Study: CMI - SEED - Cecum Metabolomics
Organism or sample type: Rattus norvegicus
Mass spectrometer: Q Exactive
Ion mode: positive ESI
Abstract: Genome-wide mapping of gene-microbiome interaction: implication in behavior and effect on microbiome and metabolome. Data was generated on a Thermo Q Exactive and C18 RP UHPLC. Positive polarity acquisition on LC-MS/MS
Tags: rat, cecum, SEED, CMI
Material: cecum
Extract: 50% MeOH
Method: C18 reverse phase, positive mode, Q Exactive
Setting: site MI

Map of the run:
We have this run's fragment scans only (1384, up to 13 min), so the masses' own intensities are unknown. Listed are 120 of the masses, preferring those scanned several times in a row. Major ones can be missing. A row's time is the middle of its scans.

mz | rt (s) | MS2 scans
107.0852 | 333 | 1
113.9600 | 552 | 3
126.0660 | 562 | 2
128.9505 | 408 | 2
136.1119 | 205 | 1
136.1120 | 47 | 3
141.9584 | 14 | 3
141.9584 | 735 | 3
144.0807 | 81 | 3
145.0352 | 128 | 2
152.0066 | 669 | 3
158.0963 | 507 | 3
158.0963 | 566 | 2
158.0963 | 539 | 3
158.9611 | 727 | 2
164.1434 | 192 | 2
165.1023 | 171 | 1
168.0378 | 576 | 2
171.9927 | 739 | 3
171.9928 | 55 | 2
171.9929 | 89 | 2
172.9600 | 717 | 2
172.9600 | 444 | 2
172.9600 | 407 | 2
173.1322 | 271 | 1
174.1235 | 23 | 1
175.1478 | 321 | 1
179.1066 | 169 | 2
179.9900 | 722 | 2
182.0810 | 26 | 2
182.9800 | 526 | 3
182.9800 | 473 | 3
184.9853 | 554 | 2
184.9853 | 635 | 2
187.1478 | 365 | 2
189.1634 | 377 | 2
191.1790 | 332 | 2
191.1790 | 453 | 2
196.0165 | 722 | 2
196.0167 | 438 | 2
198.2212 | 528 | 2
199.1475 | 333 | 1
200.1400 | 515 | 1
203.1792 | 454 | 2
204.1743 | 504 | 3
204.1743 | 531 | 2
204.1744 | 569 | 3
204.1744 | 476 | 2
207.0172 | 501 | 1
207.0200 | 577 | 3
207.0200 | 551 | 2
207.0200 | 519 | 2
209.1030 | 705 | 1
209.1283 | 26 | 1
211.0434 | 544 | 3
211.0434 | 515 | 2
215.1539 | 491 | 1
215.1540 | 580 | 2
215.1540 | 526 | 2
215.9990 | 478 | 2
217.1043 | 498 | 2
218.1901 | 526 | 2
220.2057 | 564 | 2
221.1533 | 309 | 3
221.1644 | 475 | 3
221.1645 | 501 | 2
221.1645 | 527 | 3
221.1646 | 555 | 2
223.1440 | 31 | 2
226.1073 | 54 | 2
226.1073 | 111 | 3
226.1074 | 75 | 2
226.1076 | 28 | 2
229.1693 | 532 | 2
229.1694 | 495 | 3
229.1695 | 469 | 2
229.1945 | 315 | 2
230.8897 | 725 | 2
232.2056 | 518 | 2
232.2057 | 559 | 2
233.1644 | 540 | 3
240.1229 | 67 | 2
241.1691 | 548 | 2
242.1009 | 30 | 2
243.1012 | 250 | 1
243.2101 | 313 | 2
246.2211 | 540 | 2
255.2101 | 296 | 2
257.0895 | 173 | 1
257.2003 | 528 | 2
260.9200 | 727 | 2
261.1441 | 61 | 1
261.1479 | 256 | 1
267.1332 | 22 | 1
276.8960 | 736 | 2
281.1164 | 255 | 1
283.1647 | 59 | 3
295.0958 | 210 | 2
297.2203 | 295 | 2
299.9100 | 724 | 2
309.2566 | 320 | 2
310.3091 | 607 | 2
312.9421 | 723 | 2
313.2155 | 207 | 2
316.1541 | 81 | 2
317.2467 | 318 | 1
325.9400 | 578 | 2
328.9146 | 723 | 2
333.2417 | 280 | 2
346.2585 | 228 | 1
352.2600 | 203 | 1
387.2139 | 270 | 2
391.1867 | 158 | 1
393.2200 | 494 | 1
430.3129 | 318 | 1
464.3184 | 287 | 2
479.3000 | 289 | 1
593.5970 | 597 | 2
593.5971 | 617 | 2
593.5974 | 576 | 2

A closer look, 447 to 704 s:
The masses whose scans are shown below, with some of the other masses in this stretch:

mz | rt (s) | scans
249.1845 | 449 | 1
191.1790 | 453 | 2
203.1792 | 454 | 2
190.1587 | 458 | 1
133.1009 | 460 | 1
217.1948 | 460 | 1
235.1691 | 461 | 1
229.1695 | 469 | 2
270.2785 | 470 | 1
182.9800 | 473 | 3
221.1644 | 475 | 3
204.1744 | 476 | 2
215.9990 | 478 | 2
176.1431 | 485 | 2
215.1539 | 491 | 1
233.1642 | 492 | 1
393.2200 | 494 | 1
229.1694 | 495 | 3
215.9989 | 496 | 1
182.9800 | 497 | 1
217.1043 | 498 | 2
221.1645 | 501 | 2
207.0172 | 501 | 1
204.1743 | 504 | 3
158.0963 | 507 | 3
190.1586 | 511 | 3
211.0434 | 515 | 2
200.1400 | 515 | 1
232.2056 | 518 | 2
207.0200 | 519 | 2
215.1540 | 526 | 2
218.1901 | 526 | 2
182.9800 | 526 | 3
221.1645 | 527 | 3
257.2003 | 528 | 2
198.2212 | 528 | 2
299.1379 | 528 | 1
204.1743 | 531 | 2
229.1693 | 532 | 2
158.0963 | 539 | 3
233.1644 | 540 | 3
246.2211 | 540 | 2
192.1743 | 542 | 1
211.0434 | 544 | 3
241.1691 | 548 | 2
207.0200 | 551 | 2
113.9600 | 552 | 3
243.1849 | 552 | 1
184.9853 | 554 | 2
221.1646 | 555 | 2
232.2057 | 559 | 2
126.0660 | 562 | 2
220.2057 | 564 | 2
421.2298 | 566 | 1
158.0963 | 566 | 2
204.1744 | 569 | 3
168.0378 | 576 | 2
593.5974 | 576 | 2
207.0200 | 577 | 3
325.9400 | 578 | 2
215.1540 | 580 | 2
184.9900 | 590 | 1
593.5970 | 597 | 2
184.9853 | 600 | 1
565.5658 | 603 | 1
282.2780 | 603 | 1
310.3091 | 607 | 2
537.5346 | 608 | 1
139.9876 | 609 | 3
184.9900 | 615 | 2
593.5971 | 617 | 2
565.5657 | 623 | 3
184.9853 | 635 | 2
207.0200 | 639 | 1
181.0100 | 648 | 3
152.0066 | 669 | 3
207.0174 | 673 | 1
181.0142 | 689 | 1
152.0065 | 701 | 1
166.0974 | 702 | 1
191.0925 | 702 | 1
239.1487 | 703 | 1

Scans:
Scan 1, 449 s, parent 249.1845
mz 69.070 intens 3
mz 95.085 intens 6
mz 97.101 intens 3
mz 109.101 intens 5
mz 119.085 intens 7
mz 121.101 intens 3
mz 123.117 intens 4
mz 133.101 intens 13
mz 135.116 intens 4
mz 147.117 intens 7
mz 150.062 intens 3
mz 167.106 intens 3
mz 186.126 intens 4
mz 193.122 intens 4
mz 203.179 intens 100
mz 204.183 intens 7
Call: Likely formula C16H24O2 ([M+H]+, ion C16H25O2+). Confidence 0.92.
Candidates for C16H24O2 [M+H]+, with the chance of each:
CC1(C)CCCC2(C)C3CCOC(=O)C3=CCC12 0.06
CC1=CCC2C(C)(C)CCCC23C(=O)OCCC13 0.04
CC(C)C1CCC2(C)C(C)CC=C3C(=O)OC1C32 0.03
something else 0.87
Annotated peaks:
203.179 C15H23+ loss of CH2O2
147.117 C11H15+ loss of C5H10O2
135.116 C10H15+ loss of C6H10O2
133.101 C10H13+ loss of C6H12O2
119.085 C9H11+ loss of C7H14O2
109.101 C8H13+ loss of C8H12O2
95.085 C7H11+ loss of C9H14O2

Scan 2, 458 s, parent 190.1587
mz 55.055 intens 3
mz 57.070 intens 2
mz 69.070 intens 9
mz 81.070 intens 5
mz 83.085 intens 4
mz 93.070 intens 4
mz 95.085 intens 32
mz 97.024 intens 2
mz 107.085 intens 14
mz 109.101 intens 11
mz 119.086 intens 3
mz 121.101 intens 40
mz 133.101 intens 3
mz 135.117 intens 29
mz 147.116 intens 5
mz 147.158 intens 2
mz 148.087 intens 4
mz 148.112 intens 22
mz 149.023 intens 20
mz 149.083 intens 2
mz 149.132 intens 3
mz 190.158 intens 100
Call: The ion is C13H20N+. Confidence 0.97.
Annotated peaks:
190.158 C13H20N+ (precursor)
149.132 C11H17+ loss of C2H3N
148.112 C10H14N+ loss of C3H6
147.116 C11H15+ loss of C2H5N
135.117 C10H15+ loss of C3H5N
133.101 C10H13+ loss of C3H7N
121.101 C9H13+ loss of C4H7N
119.086 C9H11+ loss of C4H9N
109.101 C8H13+ loss of C5H7N
107.085 C8H11+ loss of C5H9N
95.085 C7H11+ loss of C6H9N
93.070 C7H9+ loss of C6H11N
83.085 C6H11+ loss of C7H9N
81.070 C6H9+ loss of C7H11N
69.070 C5H9+ loss of C8H11N
57.070 C4H9+ loss of C9H11N
55.055 C4H7+ loss of C9H13N

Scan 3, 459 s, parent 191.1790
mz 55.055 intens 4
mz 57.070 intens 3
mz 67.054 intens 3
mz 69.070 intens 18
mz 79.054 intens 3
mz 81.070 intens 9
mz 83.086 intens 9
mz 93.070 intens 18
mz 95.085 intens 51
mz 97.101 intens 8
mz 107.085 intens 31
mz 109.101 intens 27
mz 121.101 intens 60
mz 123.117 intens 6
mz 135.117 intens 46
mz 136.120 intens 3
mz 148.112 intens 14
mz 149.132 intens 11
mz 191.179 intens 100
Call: The ion is C14H23+. Confidence 1.00.
Annotated peaks:
191.179 C14H23+ (precursor)
149.132 C11H17+ loss of C3H6
135.117 C10H15+ loss of C4H8
123.117 C9H15+ loss of C5H8
121.101 C9H13+ loss of C5H10
109.101 C8H13+ loss of C6H10
107.085 C8H11+ loss of C6H12
97.101 C7H13+ loss of C7H10
95.085 C7H11+ loss of C7H12
93.070 C7H9+ loss of C7H14
83.086 C6H11+ loss of C8H12
81.070 C6H9+ loss of C8H14
79.054 C6H7+ loss of C8H16
69.070 C5H9+ loss of C9H14
67.054 C5H7+ loss of C9H16
57.070 C4H9+ loss of C10H14
55.055 C4H7+ loss of C10H16

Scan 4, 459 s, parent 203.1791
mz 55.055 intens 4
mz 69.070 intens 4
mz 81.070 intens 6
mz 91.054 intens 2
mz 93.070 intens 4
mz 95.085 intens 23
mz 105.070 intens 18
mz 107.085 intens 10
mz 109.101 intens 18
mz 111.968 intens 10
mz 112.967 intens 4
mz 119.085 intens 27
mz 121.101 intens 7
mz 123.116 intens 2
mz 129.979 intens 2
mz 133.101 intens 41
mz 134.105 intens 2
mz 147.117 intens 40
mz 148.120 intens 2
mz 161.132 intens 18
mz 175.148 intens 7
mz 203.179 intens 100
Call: The ion is C15H23+. Confidence 1.00.
Annotated peaks:
203.179 C15H23+ (precursor)
175.148 C13H19+ loss of C2H4
161.132 C12H17+ loss of C3H6
147.117 C11H15+ loss of C4H8
133.101 C10H13+ loss of C5H10
123.116 C9H15+ loss of C6H8
121.101 C9H13+ loss of C6H10
119.085 C9H11+ loss of C6H12
109.101 C8H13+ loss of C7H10
107.085 C8H11+ loss of C7H12
105.070 C8H9+ loss of C7H14
95.085 C7H11+ loss of C8H12
93.070 C7H9+ loss of C8H14
91.054 C7H7+ loss of C8H16
81.070 C6H9+ loss of C9H14
69.070 C5H9+ loss of C10H14
55.055 C4H7+ loss of C11H16

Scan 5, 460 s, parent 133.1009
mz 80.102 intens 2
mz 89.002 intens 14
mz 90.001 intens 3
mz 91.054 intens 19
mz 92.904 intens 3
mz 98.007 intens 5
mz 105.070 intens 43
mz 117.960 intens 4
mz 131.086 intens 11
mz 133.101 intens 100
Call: The ion is C10H13+. Confidence 1.00.
Annotated peaks:
133.101 C10H13+ (precursor)
105.070 C8H9+ loss of C2H4
91.054 C7H7+ loss of C3H6

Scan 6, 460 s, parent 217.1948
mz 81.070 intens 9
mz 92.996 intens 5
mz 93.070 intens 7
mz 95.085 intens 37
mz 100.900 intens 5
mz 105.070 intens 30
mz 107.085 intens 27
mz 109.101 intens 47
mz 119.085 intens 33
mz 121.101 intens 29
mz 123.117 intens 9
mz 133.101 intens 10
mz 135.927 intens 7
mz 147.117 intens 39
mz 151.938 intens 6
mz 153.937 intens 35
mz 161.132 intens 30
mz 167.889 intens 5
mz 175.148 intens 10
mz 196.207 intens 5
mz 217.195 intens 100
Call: The ion is C16H25+. Confidence 1.00.
Annotated peaks:
217.195 C16H25+ (precursor)
175.148 C13H19+ loss of C3H6
161.132 C12H17+ loss of C4H8
147.117 C11H15+ loss of C5H10
133.101 C10H13+ loss of C6H12
123.117 C9H15+ loss of C7H10
121.101 C9H13+ loss of C7H12
119.085 C9H11+ loss of C7H14
109.101 C8H13+ loss of C8H12
107.085 C8H11+ loss of C8H14
105.070 C8H9+ loss of C8H16
95.085 C7H11+ loss of C9H14
93.070 C7H9+ loss of C9H16
81.070 C6H9+ loss of C10H16

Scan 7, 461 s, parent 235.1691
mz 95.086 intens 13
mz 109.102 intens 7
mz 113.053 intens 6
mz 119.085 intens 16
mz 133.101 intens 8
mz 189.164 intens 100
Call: The ion is C15H23O2+. Confidence 1.00.
Annotated peaks:
189.164 C14H21+ loss of CH2O2
133.101 C10H13+ loss of C5H10O2
119.085 C9H11+ loss of C6H12O2
109.102 C8H13+ loss of C7H10O2
95.086 C7H11+ loss of C8H12O2

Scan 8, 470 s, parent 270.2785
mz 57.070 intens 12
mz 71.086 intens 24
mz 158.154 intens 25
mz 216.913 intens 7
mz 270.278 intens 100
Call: Likely formula C17H35NO ([M+H]+, ion C17H36NO+). Confidence 0.97.
Candidates for C17H35NO [M+H]+, with the chance of each:
N,N-bis(2-ethylhexyl)formamide, CCCCC(CC)CN(C=O)CC(CC)CCCC 0.28
N,N-dioctylformamide, CCCCCCCCN(C=O)CCCCCCCC 0.06
N-octylnonanamide, CCCCCCCCNC(=O)CCCCCCCC 0.04
something else 0.62
Annotated peaks:
270.278 C17H36NO+ (precursor)
158.154 C9H20NO+ loss of C8H16
71.086 C5H11+ loss of C12H25NO
57.070 C4H9+

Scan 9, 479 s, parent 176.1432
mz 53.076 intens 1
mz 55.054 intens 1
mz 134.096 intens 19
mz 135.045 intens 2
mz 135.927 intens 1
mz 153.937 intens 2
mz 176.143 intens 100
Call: The ion is C12H18N+. Confidence 1.00.
Annotated peaks:
176.143 C12H18N+ (precursor)
134.096 C9H12N+ loss of C3H6
55.054 C4H7+ loss of C8H11N

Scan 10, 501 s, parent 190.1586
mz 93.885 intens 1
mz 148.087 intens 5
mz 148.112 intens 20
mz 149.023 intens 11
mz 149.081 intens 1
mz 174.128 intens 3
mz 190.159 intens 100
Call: The ion is C13H20N+. Confidence 1.00.
Candidates for C13H19N [M+H]+, with the chance of each:
3,3-dimethyl-6-propan-2-yl-1,2-dihydroindole, CC(C)c1ccc2c(c1)NCC2(C)C 0.04
2-methyl-8-propan-2-yl-1,2,3,4-tetrahydroquinoline, CC1CCc2cccc(C(C)C)c2N1 0.04
3,3-dimethyl-7-propan-2-yl-1,2-dihydroindole, CC(C)c1cccc2c1NCC2(C)C 0.04
something else 0.88
Annotated peaks:
190.159 C13H20N+ (precursor)
174.128 C12H16N+ loss of CH4
148.112 C10H14N+ loss of C3H6

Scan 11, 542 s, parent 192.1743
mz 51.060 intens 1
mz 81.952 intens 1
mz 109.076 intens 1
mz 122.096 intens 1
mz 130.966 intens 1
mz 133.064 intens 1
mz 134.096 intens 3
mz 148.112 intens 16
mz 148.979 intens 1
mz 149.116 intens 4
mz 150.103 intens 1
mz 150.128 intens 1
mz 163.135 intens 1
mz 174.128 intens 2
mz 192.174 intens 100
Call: The ion is C13H22N+. Confidence 1.00.
Annotated peaks:
192.174 C13H22N+ (precursor)
150.128 C10H16N+ loss of C3H6
148.112 C10H14N+ loss of C3H8
134.096 C9H12N+ loss of C4H10

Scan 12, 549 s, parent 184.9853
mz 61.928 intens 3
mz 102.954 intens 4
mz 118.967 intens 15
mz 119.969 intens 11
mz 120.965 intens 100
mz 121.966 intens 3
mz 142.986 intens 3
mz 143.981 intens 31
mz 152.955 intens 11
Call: Reads as inorganic or metal-containing ion. Confidence 0.80.

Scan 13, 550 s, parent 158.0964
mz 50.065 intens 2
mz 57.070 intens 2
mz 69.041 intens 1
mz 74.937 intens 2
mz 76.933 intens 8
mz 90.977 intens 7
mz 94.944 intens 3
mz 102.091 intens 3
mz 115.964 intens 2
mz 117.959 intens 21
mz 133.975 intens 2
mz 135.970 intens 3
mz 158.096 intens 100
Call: Reads as inorganic or metal-containing ion. Confidence 0.80.

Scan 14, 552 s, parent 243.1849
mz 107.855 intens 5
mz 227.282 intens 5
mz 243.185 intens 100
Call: Ion formula probably C16H23N2+. This ion alone may not settle the call.

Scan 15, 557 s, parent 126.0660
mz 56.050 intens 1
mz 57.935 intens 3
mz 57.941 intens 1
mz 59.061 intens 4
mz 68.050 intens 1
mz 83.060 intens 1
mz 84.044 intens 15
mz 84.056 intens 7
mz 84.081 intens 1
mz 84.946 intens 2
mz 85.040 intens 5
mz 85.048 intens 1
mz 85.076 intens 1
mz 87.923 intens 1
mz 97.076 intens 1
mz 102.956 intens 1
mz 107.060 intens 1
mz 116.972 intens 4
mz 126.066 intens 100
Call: The ion is C5H8N3O+. Confidence 1.00.
Annotated peaks:
126.066 C5H8N3O+ (precursor)
85.040 C3H5N2O+ loss of C2H3N
84.056 C3H6N3+ loss of C2H2O
84.044 C4H6NO+ loss of CH2N2
83.060 C4H7N2+ loss of HNCO
59.061 C2H7N2+ loss of C3HNO

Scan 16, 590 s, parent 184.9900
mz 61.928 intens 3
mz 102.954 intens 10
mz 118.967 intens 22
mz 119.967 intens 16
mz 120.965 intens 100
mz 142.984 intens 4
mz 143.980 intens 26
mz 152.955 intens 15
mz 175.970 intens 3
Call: Reads as inorganic or metal-containing ion. Confidence 0.80.

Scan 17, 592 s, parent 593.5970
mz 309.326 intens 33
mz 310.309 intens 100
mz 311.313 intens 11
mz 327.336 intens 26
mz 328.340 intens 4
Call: Likely CCCCCCCCCCCCCCCCCC(=O)NCCNC(=O)CCCCCCCCCCCCCCCCC or a close isomer (C38H76N2O2, [M+H]+). Confidence 0.75. Class: Fatty Acyls.
Annotated peaks:
327.336 C20H43N2O+
310.309 C20H40NO+
309.326 C20H41N2+

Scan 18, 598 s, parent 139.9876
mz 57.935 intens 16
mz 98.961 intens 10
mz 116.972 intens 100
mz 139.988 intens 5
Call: Reads as inorganic or metal-containing ion. Confidence 0.80.

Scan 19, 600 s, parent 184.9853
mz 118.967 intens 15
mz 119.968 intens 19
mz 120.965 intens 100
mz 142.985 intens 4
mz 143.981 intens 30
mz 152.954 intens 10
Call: Reads as inorganic or metal-containing ion. Confidence 0.80.

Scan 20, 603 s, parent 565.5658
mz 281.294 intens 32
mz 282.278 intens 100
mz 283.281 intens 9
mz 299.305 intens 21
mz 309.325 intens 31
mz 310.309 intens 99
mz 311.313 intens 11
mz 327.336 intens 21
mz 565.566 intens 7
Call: Likely N-[2-(hexadecanoylamino)ethyl]octadecanamide, CCCCCCCCCCCCCCCCCC(=O)NCCNC(=O)CCCCCCCCCCCCCCC or a close isomer (C36H72N2O2, [M+H]+). Confidence 0.73. Class: Fatty Acyls.
Annotated peaks:
565.566 C36H73N2O2+ (precursor)
327.336 C20H43N2O+
310.309 C20H40NO+
309.325 C20H41N2+
299.305 C18H39N2O+
282.278 C18H36NO+
281.294 C18H37N2+

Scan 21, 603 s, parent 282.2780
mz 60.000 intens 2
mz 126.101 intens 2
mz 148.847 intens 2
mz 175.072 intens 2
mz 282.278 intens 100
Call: Ion formula probably C18H36NO+. Possibly formed in the source.

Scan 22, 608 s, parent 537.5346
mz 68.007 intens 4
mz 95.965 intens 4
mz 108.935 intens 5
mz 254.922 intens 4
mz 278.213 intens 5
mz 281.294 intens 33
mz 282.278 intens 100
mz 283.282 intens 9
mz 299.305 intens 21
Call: Tentatively N-[2-(hexadecanoylamino)ethyl]hexadecanamide, CCCCCCCCCCCCCCCC(=O)NCCNC(=O)CCCCCCCCCCCCCCC or a related isomer (C34H68N2O2, [M+H]+). Confidence 0.67.
Annotated peaks:
299.305 C18H39N2O+
282.278 C18H36NO+
281.294 C18H37N2+

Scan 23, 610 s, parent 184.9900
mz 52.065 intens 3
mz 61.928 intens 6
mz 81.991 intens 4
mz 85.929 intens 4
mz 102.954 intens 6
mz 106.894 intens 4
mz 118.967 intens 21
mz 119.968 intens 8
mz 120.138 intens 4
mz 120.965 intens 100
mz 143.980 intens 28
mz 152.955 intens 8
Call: Reads as inorganic or metal-containing ion. Confidence 0.80.

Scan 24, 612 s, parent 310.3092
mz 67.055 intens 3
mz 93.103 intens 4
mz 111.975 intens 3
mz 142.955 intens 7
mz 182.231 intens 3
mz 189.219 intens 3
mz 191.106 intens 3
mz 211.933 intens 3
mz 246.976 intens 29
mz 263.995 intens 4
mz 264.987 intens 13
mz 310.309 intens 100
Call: The ion is C20H40NO+. Possibly formed in the source.

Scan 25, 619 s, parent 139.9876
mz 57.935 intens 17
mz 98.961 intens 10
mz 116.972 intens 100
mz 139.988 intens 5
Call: Reads as inorganic or metal-containing ion. Confidence 0.80.

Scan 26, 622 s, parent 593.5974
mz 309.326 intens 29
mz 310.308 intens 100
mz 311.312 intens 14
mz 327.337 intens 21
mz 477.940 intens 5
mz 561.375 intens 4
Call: The ion is C38H77N2O2+. A better scan would help confirm this.

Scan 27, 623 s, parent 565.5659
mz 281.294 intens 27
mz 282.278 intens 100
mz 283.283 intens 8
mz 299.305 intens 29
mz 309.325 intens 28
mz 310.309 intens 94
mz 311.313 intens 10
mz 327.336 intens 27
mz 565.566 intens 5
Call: Likely N-[2-(hexadecanoylamino)ethyl]octadecanamide, CCCCCCCCCCCCCCCCCC(=O)NCCNC(=O)CCCCCCCCCCCCCCC or a close isomer (C36H72N2O2, [M+H]+). Confidence 0.73. Class: Fatty Acyls.
Annotated peaks:
565.566 C36H73N2O2+ (precursor)
327.336 C20H43N2O+
310.309 C20H40NO+
309.325 C20H41N2+
299.305 C18H39N2O+
282.278 C18H36NO+
281.294 C18H37N2+

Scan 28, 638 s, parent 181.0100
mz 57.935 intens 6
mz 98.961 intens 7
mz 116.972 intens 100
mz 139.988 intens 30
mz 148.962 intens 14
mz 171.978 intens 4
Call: Reads as inorganic or metal-containing ion. Confidence 0.80.

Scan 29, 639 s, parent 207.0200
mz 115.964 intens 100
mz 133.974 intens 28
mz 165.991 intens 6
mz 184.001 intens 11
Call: Reads as inorganic or metal-containing ion. A better scan would help confirm this. Confidence 0.78.

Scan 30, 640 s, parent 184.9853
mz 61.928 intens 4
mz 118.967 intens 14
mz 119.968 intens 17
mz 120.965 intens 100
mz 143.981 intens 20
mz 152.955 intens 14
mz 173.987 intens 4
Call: Reads as inorganic or metal-containing ion. Confidence 0.80.

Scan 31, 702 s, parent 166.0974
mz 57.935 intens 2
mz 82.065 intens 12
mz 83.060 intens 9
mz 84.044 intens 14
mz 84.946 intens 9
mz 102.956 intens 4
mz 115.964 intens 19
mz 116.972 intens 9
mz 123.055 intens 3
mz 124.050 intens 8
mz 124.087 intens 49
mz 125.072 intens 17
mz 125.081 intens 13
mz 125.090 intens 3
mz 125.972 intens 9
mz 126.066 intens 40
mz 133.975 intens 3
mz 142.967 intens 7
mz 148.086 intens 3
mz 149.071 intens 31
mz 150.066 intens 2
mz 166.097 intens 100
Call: The ion is C8H12N3O+. Confidence 1.00.
Annotated peaks:
166.097 C8H12N3O+ (precursor)
150.066 C7H8N3O+ loss of CH4
149.071 C8H9N2O+ loss of NH3
148.086 C8H10N3+ loss of H2O
126.066 C5H8N3O+ loss of C3H4
125.072 C6H9N2O+ loss of C2H3N
124.087 C6H10N3+ loss of C2H2O
124.050 C5H6N3O+ loss of C3H6
123.055 C6H7N2O+ loss of C2H5N
84.044 C4H6NO+ loss of C4H6N2
83.060 C4H7N2+ loss of C4H5NO
82.065 C5H8N+ loss of C3H4N2O

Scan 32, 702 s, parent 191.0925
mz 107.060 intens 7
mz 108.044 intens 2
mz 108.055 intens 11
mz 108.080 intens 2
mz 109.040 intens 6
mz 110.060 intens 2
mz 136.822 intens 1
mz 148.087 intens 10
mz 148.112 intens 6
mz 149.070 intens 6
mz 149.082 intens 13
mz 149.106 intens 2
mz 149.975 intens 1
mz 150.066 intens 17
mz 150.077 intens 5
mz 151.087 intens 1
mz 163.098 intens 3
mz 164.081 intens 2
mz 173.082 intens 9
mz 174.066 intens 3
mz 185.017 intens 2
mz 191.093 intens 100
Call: The ion is C9H11N4O+. Confidence 1.00.
Annotated peaks:
191.093 C9H11N4O+ (precursor)
174.066 C9H8N3O+ loss of NH3
173.082 C9H9N4+ loss of H2O
164.081 C8H10N3O+ loss of HCN
163.098 C8H11N4+ loss of CO
151.087 C8H11N2O+ loss of CN2
150.066 C7H8N3O+ loss of C2H3N
149.082 C7H9N4+ loss of C2H2O
149.070 C8H9N2O+ loss of CH2N2
148.087 C8H10N3+ loss of HNCO
109.040 C5H5N2O+ loss of C4H6N2
108.080 C7H10N+ loss of C2HN3O
108.055 C5H6N3+ loss of C4H5NO
108.044 C6H6NO+ loss of C3H5N3
107.060 C6H7N2+ loss of C3H4N2O

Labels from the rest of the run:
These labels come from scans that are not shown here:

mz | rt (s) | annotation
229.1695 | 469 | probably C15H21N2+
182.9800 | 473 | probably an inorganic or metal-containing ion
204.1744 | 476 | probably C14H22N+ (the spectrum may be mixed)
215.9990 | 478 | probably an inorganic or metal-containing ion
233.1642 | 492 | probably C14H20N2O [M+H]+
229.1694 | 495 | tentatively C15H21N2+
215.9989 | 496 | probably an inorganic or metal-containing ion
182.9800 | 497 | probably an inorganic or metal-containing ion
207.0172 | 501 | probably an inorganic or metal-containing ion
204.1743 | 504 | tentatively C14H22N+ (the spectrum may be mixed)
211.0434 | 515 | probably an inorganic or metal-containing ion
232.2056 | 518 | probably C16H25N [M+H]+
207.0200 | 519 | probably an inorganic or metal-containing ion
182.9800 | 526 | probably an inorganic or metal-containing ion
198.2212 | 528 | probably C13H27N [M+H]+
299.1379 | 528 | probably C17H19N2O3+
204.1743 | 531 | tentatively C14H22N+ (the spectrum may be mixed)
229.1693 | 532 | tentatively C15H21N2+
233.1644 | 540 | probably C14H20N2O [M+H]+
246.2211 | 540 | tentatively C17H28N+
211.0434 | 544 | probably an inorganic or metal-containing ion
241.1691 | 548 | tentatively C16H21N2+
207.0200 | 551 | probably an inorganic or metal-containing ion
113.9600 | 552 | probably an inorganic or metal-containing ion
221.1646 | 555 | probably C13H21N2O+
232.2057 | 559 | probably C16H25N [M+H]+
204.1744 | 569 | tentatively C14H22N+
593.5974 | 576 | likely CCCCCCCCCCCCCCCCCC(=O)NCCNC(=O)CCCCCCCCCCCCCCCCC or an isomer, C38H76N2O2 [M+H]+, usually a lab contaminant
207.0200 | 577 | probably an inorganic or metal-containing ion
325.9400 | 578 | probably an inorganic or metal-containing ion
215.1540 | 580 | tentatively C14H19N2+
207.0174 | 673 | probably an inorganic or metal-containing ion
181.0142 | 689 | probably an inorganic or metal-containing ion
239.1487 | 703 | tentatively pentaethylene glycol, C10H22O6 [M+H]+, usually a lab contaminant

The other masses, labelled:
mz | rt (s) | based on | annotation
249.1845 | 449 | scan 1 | probably C16H24O2 [M+H]+
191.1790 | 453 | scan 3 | C14H23+
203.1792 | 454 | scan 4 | C15H23+
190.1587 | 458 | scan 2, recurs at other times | C13H20N+ (perhaps background, or a peak's tail)
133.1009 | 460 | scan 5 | C10H13+
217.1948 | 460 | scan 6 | C16H25+
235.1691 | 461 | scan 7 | C15H23O2+
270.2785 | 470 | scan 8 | probably C17H35NO [M+H]+
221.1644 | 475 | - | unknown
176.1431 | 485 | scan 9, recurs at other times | C12H18N+ (perhaps background, or a peak's tail)
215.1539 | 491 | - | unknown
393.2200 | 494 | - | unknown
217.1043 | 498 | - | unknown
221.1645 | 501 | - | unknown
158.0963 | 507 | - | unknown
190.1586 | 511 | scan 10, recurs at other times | C13H20N+ (perhaps background, or a peak's tail)
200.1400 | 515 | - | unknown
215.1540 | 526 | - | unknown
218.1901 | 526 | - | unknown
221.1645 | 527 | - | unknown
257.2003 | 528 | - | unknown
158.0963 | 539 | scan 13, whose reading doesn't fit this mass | unknown
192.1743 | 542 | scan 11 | C13H22N+
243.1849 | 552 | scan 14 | tentatively C16H23N2+
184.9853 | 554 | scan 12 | probably an inorganic or metal-containing ion
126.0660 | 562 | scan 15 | C5H8N3O+
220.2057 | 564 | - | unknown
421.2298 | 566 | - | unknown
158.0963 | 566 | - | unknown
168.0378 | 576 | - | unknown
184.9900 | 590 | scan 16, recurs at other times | probably an inorganic or metal-containing ion (perhaps background, or a peak's tail)
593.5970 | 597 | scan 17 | likely CCCCCCCCCCCCCCCCCC(=O)NCCNC(=O)CCCCCCCCCCCCCCCCC or an isomer, C38H76N2O2 [M+H]+, usually a lab contaminant
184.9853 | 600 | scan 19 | probably an inorganic or metal-containing ion
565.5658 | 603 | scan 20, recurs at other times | likely N-[2-(hexadecanoylamino)ethyl]octadecanamide or an isomer, C36H72N2O2 [M+H]+, usually a lab contaminant (perhaps background, or a peak's tail)
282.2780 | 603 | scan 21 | tentatively C18H36NO+
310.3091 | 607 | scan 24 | probably C20H40NO+
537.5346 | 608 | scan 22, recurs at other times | tentatively N-[2-(hexadecanoylamino)ethyl]hexadecanamide or an isomer, C34H68N2O2 [M+H]+, usually a lab contaminant (perhaps background, or a peak's tail)
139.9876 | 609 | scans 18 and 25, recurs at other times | probably an inorganic or metal-containing ion (perhaps background, or a peak's tail)
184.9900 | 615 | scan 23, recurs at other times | probably an inorganic or metal-containing ion (perhaps background, or a peak's tail)
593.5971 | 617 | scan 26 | probably C38H77N2O2+
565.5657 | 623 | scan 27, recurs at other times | likely N-[2-(hexadecanoylamino)ethyl]octadecanamide or an isomer, C36H72N2O2 [M+H]+, usually a lab contaminant (perhaps background, or a peak's tail)
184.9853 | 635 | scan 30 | probably an inorganic or metal-containing ion
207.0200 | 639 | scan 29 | probably an inorganic or metal-containing ion
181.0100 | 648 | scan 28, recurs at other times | probably an inorganic or metal-containing ion (perhaps background, or a peak's tail)
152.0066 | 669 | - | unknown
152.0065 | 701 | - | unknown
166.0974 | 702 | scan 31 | C8H12N3O+
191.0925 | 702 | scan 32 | C9H11N4O+